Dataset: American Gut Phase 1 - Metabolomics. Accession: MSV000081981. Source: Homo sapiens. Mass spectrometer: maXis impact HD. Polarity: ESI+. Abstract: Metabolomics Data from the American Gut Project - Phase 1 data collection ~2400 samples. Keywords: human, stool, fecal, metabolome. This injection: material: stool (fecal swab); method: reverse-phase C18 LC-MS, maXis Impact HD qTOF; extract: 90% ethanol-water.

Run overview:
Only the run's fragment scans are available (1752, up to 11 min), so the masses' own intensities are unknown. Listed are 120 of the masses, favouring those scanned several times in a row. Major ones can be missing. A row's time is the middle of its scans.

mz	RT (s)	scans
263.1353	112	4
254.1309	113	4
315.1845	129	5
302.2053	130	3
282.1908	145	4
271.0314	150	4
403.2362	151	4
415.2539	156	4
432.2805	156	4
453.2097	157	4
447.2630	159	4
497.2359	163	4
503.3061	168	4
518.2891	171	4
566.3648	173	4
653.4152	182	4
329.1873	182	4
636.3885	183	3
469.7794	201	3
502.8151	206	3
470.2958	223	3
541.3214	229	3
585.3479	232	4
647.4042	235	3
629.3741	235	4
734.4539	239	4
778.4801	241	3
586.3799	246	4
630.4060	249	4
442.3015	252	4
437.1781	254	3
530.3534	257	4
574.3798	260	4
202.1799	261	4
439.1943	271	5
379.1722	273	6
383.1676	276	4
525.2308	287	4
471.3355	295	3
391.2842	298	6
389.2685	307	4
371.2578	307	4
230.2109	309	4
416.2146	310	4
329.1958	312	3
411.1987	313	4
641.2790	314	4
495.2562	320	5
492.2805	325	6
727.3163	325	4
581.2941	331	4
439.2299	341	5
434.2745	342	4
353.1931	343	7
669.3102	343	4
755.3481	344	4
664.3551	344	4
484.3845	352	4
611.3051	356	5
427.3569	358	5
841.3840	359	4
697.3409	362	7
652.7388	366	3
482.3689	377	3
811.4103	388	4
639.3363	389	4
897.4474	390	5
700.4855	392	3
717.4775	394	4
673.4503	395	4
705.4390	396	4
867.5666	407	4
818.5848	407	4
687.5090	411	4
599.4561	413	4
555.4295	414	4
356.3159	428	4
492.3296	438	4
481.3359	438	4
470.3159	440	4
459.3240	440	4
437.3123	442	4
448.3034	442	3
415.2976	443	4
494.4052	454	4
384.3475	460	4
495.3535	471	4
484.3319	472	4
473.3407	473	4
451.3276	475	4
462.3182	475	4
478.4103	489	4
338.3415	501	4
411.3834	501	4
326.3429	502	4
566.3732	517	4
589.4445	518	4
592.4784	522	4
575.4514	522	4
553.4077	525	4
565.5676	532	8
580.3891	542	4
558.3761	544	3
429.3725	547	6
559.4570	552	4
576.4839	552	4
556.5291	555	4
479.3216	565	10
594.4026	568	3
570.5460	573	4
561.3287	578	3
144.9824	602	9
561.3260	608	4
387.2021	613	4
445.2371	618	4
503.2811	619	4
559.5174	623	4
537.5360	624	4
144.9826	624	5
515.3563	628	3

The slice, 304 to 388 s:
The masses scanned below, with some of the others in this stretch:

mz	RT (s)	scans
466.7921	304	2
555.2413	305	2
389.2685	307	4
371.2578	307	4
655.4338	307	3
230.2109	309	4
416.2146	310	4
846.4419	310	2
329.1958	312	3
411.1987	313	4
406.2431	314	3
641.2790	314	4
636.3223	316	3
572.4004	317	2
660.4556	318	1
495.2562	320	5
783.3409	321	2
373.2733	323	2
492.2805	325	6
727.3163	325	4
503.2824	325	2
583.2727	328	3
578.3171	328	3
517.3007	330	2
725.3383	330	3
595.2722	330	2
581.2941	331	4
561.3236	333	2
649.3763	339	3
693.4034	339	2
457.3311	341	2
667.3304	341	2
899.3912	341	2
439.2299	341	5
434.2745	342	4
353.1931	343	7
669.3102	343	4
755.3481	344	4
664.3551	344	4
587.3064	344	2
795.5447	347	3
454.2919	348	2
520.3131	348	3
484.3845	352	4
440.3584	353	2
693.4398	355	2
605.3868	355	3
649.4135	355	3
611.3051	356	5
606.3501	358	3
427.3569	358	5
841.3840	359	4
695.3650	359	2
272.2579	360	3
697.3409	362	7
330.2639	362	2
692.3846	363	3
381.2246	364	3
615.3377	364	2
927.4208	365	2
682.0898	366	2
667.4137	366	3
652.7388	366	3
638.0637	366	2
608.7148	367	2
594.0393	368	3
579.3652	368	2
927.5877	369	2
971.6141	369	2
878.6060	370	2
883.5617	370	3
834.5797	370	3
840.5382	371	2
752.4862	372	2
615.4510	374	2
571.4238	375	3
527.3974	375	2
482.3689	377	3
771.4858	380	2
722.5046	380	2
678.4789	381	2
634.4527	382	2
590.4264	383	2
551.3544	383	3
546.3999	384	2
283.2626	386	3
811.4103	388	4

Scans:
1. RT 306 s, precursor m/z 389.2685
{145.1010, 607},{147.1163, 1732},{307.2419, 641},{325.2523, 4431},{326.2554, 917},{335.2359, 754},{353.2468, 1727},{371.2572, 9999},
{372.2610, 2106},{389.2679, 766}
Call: Fragments: 371.2572 C24H35O3+, 325.2523 C23H33O+. The ion is C24H37O4+. (p = 1.00) Class: Steroids and steroid derivatives.

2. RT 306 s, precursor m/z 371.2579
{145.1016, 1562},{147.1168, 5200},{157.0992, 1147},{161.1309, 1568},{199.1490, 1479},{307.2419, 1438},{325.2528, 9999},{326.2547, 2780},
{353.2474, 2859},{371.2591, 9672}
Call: Assigned product ions: 353.2474 C24H33O2+, 325.2528 C23H33O+, 147.1168 C11H15+. The ion is C24H35O3+. (p = 1.00) Class: Steroids and steroid derivatives.

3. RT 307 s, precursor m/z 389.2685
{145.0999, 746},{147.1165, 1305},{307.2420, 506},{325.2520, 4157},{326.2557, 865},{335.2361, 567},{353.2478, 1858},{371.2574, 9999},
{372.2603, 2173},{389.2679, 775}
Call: Fragment formulas: 371.2574 C24H35O3+, 353.2478 C24H33O2+, 325.2520 C23H33O+. The ion is C24H37O4+. (p = 1.00) Class: Steroids and steroid derivatives.

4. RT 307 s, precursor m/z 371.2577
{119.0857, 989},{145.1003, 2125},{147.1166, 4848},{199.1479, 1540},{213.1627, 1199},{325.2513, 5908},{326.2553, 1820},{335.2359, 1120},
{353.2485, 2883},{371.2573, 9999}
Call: Assigned product ions: 353.2485 C24H33O2+, 325.2513 C23H33O+, 213.1627 C16H21+, 199.1479 C15H19+, 147.1166 C11H15+, 145.1003 C11H13+. The ion is C24H35O3+. (p = 1.00) Class: Steroids and steroid derivatives.

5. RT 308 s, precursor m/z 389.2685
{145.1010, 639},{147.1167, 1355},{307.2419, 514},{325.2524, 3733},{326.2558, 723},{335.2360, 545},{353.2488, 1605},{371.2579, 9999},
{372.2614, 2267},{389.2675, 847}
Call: Assigned product ions: 371.2579 C24H35O3+, 353.2488 C24H33O2+, 325.2524 C23H33O+, 147.1167 C11H15+. The ion is C24H37O4+. (p = 1.00) Class: Steroids and steroid derivatives.

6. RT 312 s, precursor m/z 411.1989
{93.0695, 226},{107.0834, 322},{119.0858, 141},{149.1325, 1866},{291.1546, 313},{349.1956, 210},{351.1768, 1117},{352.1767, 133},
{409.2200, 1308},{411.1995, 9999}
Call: Fragments: 351.1768 C17H28NaO6+, 291.1546 C15H24NaO4+, 149.1325 C11H17+. C19H32NaO8+; most likely C19H32O8 as [M+Na]+. No structure assigned. (p = 0.96) Class: Carboxylic acids and derivatives.

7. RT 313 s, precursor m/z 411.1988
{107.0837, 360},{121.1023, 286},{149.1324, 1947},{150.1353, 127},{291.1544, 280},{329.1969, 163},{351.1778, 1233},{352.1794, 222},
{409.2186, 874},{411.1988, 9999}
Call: Assigned ions: 291.1544 C15H24NaO4+, 149.1324 C11H17+. C19H32NaO8+; most likely C19H32O8 as [M+Na]+. No structure assigned. (p = 0.98) Class: Carboxylic acids and derivatives.

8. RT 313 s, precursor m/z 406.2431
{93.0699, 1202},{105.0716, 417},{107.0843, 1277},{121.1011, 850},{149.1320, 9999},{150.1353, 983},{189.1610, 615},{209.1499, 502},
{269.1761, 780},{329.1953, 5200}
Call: Appears at about the same time as scan 6, and together they fit one molecule, C19H32O8, as [M+Na]+ there and [M+NH4]+ here. The ion is then C19H36NO8+.

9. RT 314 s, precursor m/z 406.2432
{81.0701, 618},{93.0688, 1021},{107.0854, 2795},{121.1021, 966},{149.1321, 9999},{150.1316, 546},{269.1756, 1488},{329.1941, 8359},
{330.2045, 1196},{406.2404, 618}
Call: Elutes with scan 6, and the two masses fit one molecule, C19H32O8, as [M+Na]+ there and [M+NH4]+ here. So this ion is probably C19H36NO8+.

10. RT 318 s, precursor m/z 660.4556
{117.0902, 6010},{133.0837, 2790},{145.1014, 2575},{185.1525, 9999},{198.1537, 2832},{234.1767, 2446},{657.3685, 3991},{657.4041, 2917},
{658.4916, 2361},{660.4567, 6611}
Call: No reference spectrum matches. No confident formula. By mass alone: 145.1014 C11H13+.

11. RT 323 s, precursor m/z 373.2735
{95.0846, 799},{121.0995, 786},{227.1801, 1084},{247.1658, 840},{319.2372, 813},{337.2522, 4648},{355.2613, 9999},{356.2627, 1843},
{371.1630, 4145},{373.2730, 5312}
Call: Fragments: 355.2613 C24H35O2+, 337.2522 C24H33O+, 227.1801 C17H23+, 95.0846 C7H11+. The ion is C24H37O3+. (p = 1.00)

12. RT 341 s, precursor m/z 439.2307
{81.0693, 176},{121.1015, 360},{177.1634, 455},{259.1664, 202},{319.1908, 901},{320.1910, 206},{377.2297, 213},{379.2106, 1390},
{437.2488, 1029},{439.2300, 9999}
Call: Fragment formulas: 319.1908 C19H27O4+, 177.1634 C13H21+, 121.1015 C9H13+. C21H36NaO8+; most likely C21H36O8 as [M+Na]+. No structure assigned. (p = 0.96) Class: Carboxylic acids and derivatives.

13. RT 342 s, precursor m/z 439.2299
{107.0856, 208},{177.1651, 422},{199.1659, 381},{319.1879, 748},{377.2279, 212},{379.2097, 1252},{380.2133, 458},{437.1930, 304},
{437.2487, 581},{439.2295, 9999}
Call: Fragment formulas: 377.2279 C20H34NaO5+, 107.0856 C8H11+. C21H36NaO8+; most likely C21H36O8 as [M+Na]+. No structure assigned. (p = 0.97) Class: Carboxylic acids and derivatives.

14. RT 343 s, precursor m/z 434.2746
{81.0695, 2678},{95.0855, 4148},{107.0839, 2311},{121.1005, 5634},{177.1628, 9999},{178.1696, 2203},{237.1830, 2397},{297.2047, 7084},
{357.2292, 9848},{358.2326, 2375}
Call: Comes out with scan 12, and together they fit one molecule, C21H36O8, as [M+Na]+ there and [M+NH4]+ here. The ion is then C21H40NO8+.
Ranked candidates for C21H36O8 [M+NH4]+:
  [7-acetyloxy-4,4-bis(3-acetyloxypropyl)heptyl] acetate, CC(=O)OCCCC(CCCOC(C)=O)(CCCOC(C)=O)CCCOC(C)=O 0.07
  [(2S,3S,4R)-2,3,4-triacetyloxytridecyl] acetate, CCCCCCCCCC(OC(C)=O)C(OC(C)=O)C(COC(C)=O)OC(C)=O 0.05
  none of these 0.88

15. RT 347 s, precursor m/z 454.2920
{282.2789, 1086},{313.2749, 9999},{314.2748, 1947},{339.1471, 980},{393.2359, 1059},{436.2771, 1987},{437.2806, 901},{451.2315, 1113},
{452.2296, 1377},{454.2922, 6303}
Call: Assigned product ions: 313.2749 C19H37O3+, 282.2789 C18H36NO+. [M+H]+ of LPE 16:0, C21H44NO7P (rule-based lipid annotation).

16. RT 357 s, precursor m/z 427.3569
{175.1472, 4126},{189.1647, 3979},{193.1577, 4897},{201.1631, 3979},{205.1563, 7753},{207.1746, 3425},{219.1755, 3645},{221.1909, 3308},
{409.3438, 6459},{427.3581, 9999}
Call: Assigned ions: 409.3438 C29H45O+, 221.1909 C15H25O+, 207.1746 C14H23O+, 201.1631 C15H21+, 193.1577 C13H21O+, 175.1472 C13H19+. C29H47O2+; most likely C29H46O2 as [M+H]+. No structure assigned. (p = 0.81) Class: Prenol lipids.

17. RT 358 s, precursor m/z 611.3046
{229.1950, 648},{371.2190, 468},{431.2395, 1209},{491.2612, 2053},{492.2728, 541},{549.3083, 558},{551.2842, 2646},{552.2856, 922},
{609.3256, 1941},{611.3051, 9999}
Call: Ion formula probably C29H48NaO12+. A better scan would help confirm this. (p = 0.82)

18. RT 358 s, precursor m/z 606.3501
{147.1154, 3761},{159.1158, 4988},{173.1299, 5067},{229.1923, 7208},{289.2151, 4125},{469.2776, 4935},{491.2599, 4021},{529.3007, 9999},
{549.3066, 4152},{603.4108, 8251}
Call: Ion formula probably C29H52NO12+. A better scan would help confirm this.

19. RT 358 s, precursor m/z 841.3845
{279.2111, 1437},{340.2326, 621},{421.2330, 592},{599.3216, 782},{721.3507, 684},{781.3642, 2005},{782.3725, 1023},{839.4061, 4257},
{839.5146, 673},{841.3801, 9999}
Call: Ion formula probably C39H62NaO18+. Another ion of the same compound would help confirm this. (p = 0.77)

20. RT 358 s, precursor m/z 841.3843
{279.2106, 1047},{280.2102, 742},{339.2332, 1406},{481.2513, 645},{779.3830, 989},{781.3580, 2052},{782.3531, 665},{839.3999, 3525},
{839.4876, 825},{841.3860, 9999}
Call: Ion formula probably C39H62NaO18+. Another ion of the same compound would help confirm this.

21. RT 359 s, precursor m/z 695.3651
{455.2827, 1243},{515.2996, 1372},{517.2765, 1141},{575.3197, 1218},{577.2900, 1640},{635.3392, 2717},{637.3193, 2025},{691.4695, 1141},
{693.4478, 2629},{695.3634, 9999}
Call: The ion is C36H55O13+. A better scan would help confirm this.

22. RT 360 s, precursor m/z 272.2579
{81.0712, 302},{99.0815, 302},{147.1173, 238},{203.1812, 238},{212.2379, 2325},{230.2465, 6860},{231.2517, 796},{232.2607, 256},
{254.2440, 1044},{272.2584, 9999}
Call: C16H34NO2+; most likely C16H33NO2 as [M+H]+. No structure assigned. A better scan would help confirm this. (p = 0.73)

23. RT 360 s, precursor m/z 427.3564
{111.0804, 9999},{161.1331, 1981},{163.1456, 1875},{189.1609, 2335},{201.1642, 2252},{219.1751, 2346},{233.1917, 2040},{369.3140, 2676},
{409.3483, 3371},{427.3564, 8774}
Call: The ion is C29H47O2+. A better scan would help confirm this. (p = 0.98)

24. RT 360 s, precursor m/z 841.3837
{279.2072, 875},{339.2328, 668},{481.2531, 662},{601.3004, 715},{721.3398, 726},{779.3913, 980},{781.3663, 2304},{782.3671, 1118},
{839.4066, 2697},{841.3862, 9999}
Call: Ion formula probably C39H62NaO18+. Another ion of the same compound would help confirm this. (p = 0.79)

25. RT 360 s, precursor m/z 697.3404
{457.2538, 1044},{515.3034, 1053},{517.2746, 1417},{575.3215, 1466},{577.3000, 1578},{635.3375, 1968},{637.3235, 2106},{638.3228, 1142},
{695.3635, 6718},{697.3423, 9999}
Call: Ion formula probably C33H54NaO14+. A better scan would help confirm this. (p = 0.76)

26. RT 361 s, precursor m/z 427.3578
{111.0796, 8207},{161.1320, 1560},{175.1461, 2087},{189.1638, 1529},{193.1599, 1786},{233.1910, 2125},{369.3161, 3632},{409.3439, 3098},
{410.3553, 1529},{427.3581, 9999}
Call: Assigned ions: 409.3439 C29H45O+, 369.3161 C26H41O+, 233.1910 C16H25O+, 189.1638 C14H21+, 161.1320 C12H17+, 111.0796 C7H11O+. Ion formula probably C29H47O2+. (p = 0.65)

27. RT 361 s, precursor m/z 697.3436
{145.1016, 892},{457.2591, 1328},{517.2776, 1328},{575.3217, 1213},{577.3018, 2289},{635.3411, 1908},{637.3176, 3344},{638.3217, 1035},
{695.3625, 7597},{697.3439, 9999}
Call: Ion formula probably C33H54NaO14+. A better scan would help confirm this. (p = 0.76)

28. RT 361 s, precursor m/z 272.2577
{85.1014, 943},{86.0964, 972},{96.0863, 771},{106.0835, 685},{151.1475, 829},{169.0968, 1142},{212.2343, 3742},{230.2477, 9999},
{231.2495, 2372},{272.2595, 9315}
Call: The ion is C16H34NO2+. A better scan would help confirm this. (p = 0.96)

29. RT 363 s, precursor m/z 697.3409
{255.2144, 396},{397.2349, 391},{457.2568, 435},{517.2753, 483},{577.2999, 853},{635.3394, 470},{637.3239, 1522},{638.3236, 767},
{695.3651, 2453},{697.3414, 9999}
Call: Ion formula probably C33H54NaO14+. A better scan would help confirm this. (p = 0.76)

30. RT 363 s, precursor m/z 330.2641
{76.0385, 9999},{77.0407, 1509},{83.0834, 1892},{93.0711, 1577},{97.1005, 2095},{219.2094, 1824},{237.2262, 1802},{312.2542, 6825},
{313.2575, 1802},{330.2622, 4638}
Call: [M+H]+ of C18H35NO4; a weak lead is 3-hydroxyhexadecanoyl glycine, CCCCCCCCCCCCCC(O)CC(=O)NCC(=O)O or something close to it. A better scan would help confirm this. (p = 0.54).
Ranked candidates for C18H35NO4 [M+H]+:
  3-hydroxyhexadecanoyl glycine, CCCCCCCCCCCCCC(O)CC(=O)NCC(=O)O 0.19
  none of these 0.81

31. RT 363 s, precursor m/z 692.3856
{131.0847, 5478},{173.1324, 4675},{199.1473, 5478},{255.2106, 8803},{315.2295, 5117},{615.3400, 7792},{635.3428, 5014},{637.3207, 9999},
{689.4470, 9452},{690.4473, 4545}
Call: Ion formula probably C33H58NO14+. A better scan would help confirm this. (p = 0.74)

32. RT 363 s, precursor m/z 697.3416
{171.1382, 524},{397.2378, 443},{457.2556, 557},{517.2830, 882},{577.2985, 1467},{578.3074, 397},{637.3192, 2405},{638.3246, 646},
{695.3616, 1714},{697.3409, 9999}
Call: Ion formula probably C33H54NaO14+. A better scan would help confirm this. (p = 0.76)

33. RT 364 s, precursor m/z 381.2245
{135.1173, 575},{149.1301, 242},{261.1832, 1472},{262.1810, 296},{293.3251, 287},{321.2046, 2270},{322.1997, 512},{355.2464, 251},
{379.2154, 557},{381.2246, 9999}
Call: Ion formula probably C19H34NaO6+. (p = 0.64)

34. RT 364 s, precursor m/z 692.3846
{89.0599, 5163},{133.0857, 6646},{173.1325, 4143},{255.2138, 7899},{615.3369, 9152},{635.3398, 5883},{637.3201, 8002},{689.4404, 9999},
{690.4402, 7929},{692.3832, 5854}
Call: Ion formula probably C33H58NO14+. A better scan would help confirm this. (p = 0.80)

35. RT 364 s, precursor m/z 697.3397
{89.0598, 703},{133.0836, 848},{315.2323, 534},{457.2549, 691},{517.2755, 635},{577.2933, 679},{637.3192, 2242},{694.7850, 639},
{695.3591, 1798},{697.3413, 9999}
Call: Ion formula probably C33H54NaO14+. A better scan would help confirm this.

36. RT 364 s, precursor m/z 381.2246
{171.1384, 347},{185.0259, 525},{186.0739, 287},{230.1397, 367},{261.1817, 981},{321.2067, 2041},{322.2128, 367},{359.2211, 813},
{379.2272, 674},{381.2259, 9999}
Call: Fragments: 321.2067 C19H29O4+, 261.1817 C15H26NaO2+, 171.1384 C10H19O2+. Ion formula probably C19H34NaO6+.

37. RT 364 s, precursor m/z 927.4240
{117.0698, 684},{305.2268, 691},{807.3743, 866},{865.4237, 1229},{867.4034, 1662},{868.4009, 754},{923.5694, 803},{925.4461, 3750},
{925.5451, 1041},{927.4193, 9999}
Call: Ion formula probably C43H68NaO20+. A better scan would help confirm this.

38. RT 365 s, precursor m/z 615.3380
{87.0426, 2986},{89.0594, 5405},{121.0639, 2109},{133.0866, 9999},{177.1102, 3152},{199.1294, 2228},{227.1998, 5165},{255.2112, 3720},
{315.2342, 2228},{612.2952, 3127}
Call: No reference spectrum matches. No confident formula. By mass alone: 133.0866 C6H13O3+, 89.0594 C4H9O2+. Possible markers: 133.0866 (polyethylene glycol unit), 89.0594 (polyethylene glycol unit).

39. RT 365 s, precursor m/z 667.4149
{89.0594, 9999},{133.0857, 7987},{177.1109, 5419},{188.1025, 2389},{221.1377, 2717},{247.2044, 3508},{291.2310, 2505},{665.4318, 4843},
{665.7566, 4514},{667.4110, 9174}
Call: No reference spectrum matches. No confident formula. By mass alone: 89.0594 C4H9O2+. Possible markers: 89.0594 (polyethylene glycol unit).

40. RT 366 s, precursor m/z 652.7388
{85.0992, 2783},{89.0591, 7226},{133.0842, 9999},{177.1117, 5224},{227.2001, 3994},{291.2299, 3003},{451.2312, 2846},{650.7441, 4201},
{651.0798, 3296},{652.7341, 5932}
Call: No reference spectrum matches. No confident formula. By mass alone: 89.0591 C4H9O2+. Possible markers: 89.0591 (polyethylene glycol unit).

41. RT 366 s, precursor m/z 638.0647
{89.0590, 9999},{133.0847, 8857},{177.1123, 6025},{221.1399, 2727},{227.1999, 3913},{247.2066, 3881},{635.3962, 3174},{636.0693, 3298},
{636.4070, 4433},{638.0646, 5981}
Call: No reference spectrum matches. No confident formula. By mass alone: 89.0590 C4H9O2+. Possible markers: 89.0590 (polyethylene glycol unit).

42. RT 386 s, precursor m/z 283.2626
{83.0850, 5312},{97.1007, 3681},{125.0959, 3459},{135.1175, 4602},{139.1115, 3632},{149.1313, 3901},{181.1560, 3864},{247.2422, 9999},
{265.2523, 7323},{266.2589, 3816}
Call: Assigned product ions: 265.2523 C18H33O+, 247.2422 C18H31+. The ion is C18H35O2+. (p = 1.00)

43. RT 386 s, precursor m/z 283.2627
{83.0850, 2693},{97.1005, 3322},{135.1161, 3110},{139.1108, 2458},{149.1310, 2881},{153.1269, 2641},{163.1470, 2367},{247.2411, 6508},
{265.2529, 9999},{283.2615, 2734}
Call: Fragments: 265.2529 C18H33O+, 247.2411 C18H31+, 135.1161 C10H15+, 97.1005 C7H13+. The ion is C18H35O2+. (p = 1.00)

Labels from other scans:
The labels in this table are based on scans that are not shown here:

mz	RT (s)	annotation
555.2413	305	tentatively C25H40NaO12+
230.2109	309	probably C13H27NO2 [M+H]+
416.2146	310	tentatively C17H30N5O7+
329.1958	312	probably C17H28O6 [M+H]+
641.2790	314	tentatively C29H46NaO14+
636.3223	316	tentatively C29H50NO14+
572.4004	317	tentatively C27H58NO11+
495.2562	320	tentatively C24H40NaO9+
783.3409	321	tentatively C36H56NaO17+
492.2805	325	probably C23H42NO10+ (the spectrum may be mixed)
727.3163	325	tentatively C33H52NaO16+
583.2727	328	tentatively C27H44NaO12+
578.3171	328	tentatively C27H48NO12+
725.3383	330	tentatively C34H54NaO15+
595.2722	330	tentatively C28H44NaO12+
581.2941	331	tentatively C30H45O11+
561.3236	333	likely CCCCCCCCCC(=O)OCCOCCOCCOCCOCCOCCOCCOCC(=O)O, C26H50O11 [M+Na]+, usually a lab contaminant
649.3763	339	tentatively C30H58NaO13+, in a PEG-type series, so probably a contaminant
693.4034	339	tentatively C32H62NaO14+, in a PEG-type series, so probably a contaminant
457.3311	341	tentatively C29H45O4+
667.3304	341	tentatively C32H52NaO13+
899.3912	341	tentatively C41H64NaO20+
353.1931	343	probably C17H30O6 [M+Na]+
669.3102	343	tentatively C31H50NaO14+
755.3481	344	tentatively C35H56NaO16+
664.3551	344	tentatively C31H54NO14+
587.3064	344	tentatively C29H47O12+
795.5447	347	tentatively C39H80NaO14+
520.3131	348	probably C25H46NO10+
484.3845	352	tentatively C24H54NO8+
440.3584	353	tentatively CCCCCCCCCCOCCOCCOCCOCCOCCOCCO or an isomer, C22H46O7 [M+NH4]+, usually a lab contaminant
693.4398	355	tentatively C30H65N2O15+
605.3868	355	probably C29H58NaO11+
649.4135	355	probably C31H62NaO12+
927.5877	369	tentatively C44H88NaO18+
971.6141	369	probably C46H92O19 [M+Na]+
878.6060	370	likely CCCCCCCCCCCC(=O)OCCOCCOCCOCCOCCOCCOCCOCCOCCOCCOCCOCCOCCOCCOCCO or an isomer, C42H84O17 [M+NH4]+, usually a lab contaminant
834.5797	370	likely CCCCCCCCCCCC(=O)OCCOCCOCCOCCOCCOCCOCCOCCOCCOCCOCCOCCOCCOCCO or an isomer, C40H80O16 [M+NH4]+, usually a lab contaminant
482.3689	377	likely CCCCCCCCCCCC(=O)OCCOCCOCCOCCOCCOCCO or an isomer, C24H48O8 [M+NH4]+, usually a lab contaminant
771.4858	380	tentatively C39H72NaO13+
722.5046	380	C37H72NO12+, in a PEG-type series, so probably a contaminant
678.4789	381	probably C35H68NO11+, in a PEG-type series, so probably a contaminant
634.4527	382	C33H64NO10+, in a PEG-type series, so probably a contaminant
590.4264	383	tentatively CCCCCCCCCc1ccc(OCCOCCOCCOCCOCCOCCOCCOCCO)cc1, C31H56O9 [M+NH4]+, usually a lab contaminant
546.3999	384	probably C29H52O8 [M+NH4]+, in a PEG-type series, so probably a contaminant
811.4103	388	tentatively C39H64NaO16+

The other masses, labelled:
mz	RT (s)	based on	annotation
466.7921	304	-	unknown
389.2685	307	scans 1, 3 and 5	C24H37O4+
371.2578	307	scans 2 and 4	C24H35O3+
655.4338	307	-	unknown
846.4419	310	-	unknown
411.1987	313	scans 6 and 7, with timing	probably [M+Na]+ of the molecule that gives 406.2431 (C19H32O8)
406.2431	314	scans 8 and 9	probably C19H32O8 [M+NH4]+
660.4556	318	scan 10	unknown
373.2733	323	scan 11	C24H37O3+
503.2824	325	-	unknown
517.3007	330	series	likely a PEG-type polymer or detergent, in a series 44.026 Da apart in neutral mass
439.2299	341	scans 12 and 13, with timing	probably [M+Na]+ of the molecule that gives 434.2745 (C21H36O8)
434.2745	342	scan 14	probably C21H36O8 [M+NH4]+
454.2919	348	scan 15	LPE 16:0, C21H44NO7P [M+H]+
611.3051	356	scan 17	tentatively C29H48NaO12+
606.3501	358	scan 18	tentatively C29H52NO12+
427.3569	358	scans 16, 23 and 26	probably C29H46O2 [M+H]+
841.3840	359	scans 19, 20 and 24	tentatively C39H62NaO18+
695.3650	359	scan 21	probably C36H55O13+
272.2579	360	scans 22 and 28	probably C16H33NO2 [M+H]+
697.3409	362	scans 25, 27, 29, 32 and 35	tentatively C33H54NaO14+
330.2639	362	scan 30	tentatively 3-hydroxyhexadecanoyl glycine or an isomer, C18H35NO4 [M+H]+
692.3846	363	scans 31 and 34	tentatively C33H58NO14+
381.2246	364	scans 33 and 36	tentatively C19H34NaO6+
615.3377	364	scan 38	unknown
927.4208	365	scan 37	tentatively C43H68NaO20+
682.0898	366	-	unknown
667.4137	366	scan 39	unknown
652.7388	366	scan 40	unknown
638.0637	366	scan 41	unknown
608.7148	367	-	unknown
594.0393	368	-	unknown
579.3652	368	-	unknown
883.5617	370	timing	probably [M+Na]+ of the molecule that gives 878.6060 (C42H84O17), usually a lab contaminant
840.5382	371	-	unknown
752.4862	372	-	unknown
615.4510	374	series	likely a PEG-type polymer or detergent, in a series 44.026 Da apart in neutral mass
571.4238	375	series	likely a PEG-type polymer or detergent, in a series 44.026 Da apart in neutral mass
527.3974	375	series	likely a PEG-type polymer or detergent, in a series 44.026 Da apart in neutral mass
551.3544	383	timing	probably [M+Na]+ of the molecule that gives 546.3999 (C29H52O8), in a PEG-type series, so probably a contaminant
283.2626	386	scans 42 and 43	C18H35O2+

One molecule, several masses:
- At 314 s, 2 masses probably come from one molecule, C19H32O8: 406.2431 [M+NH4]+ and 411.1987 [M+Na]+.
- At 342 s, 2 masses probably come from one molecule, C21H36O8: 434.2745 [M+NH4]+ and 439.2299 [M+Na]+.
- At 370 s, 2 masses probably come from one molecule, likely CCCCCCCCCCCC(=O)OCCOCCOCCOCCOCCOCCOCCOCCOCCOCCOCCOCCOCCOCCOCCO or an isomer (C42H84O17), usually a lab contaminant: 878.6060 [M+NH4]+ and 883.5617 [M+Na]+.
- At 384 s, 2 masses probably come from one molecule, C29H52O8, in a PEG-type series, so probably a contaminant: 546.3999 [M+NH4]+ and 551.3544 [M+Na]+.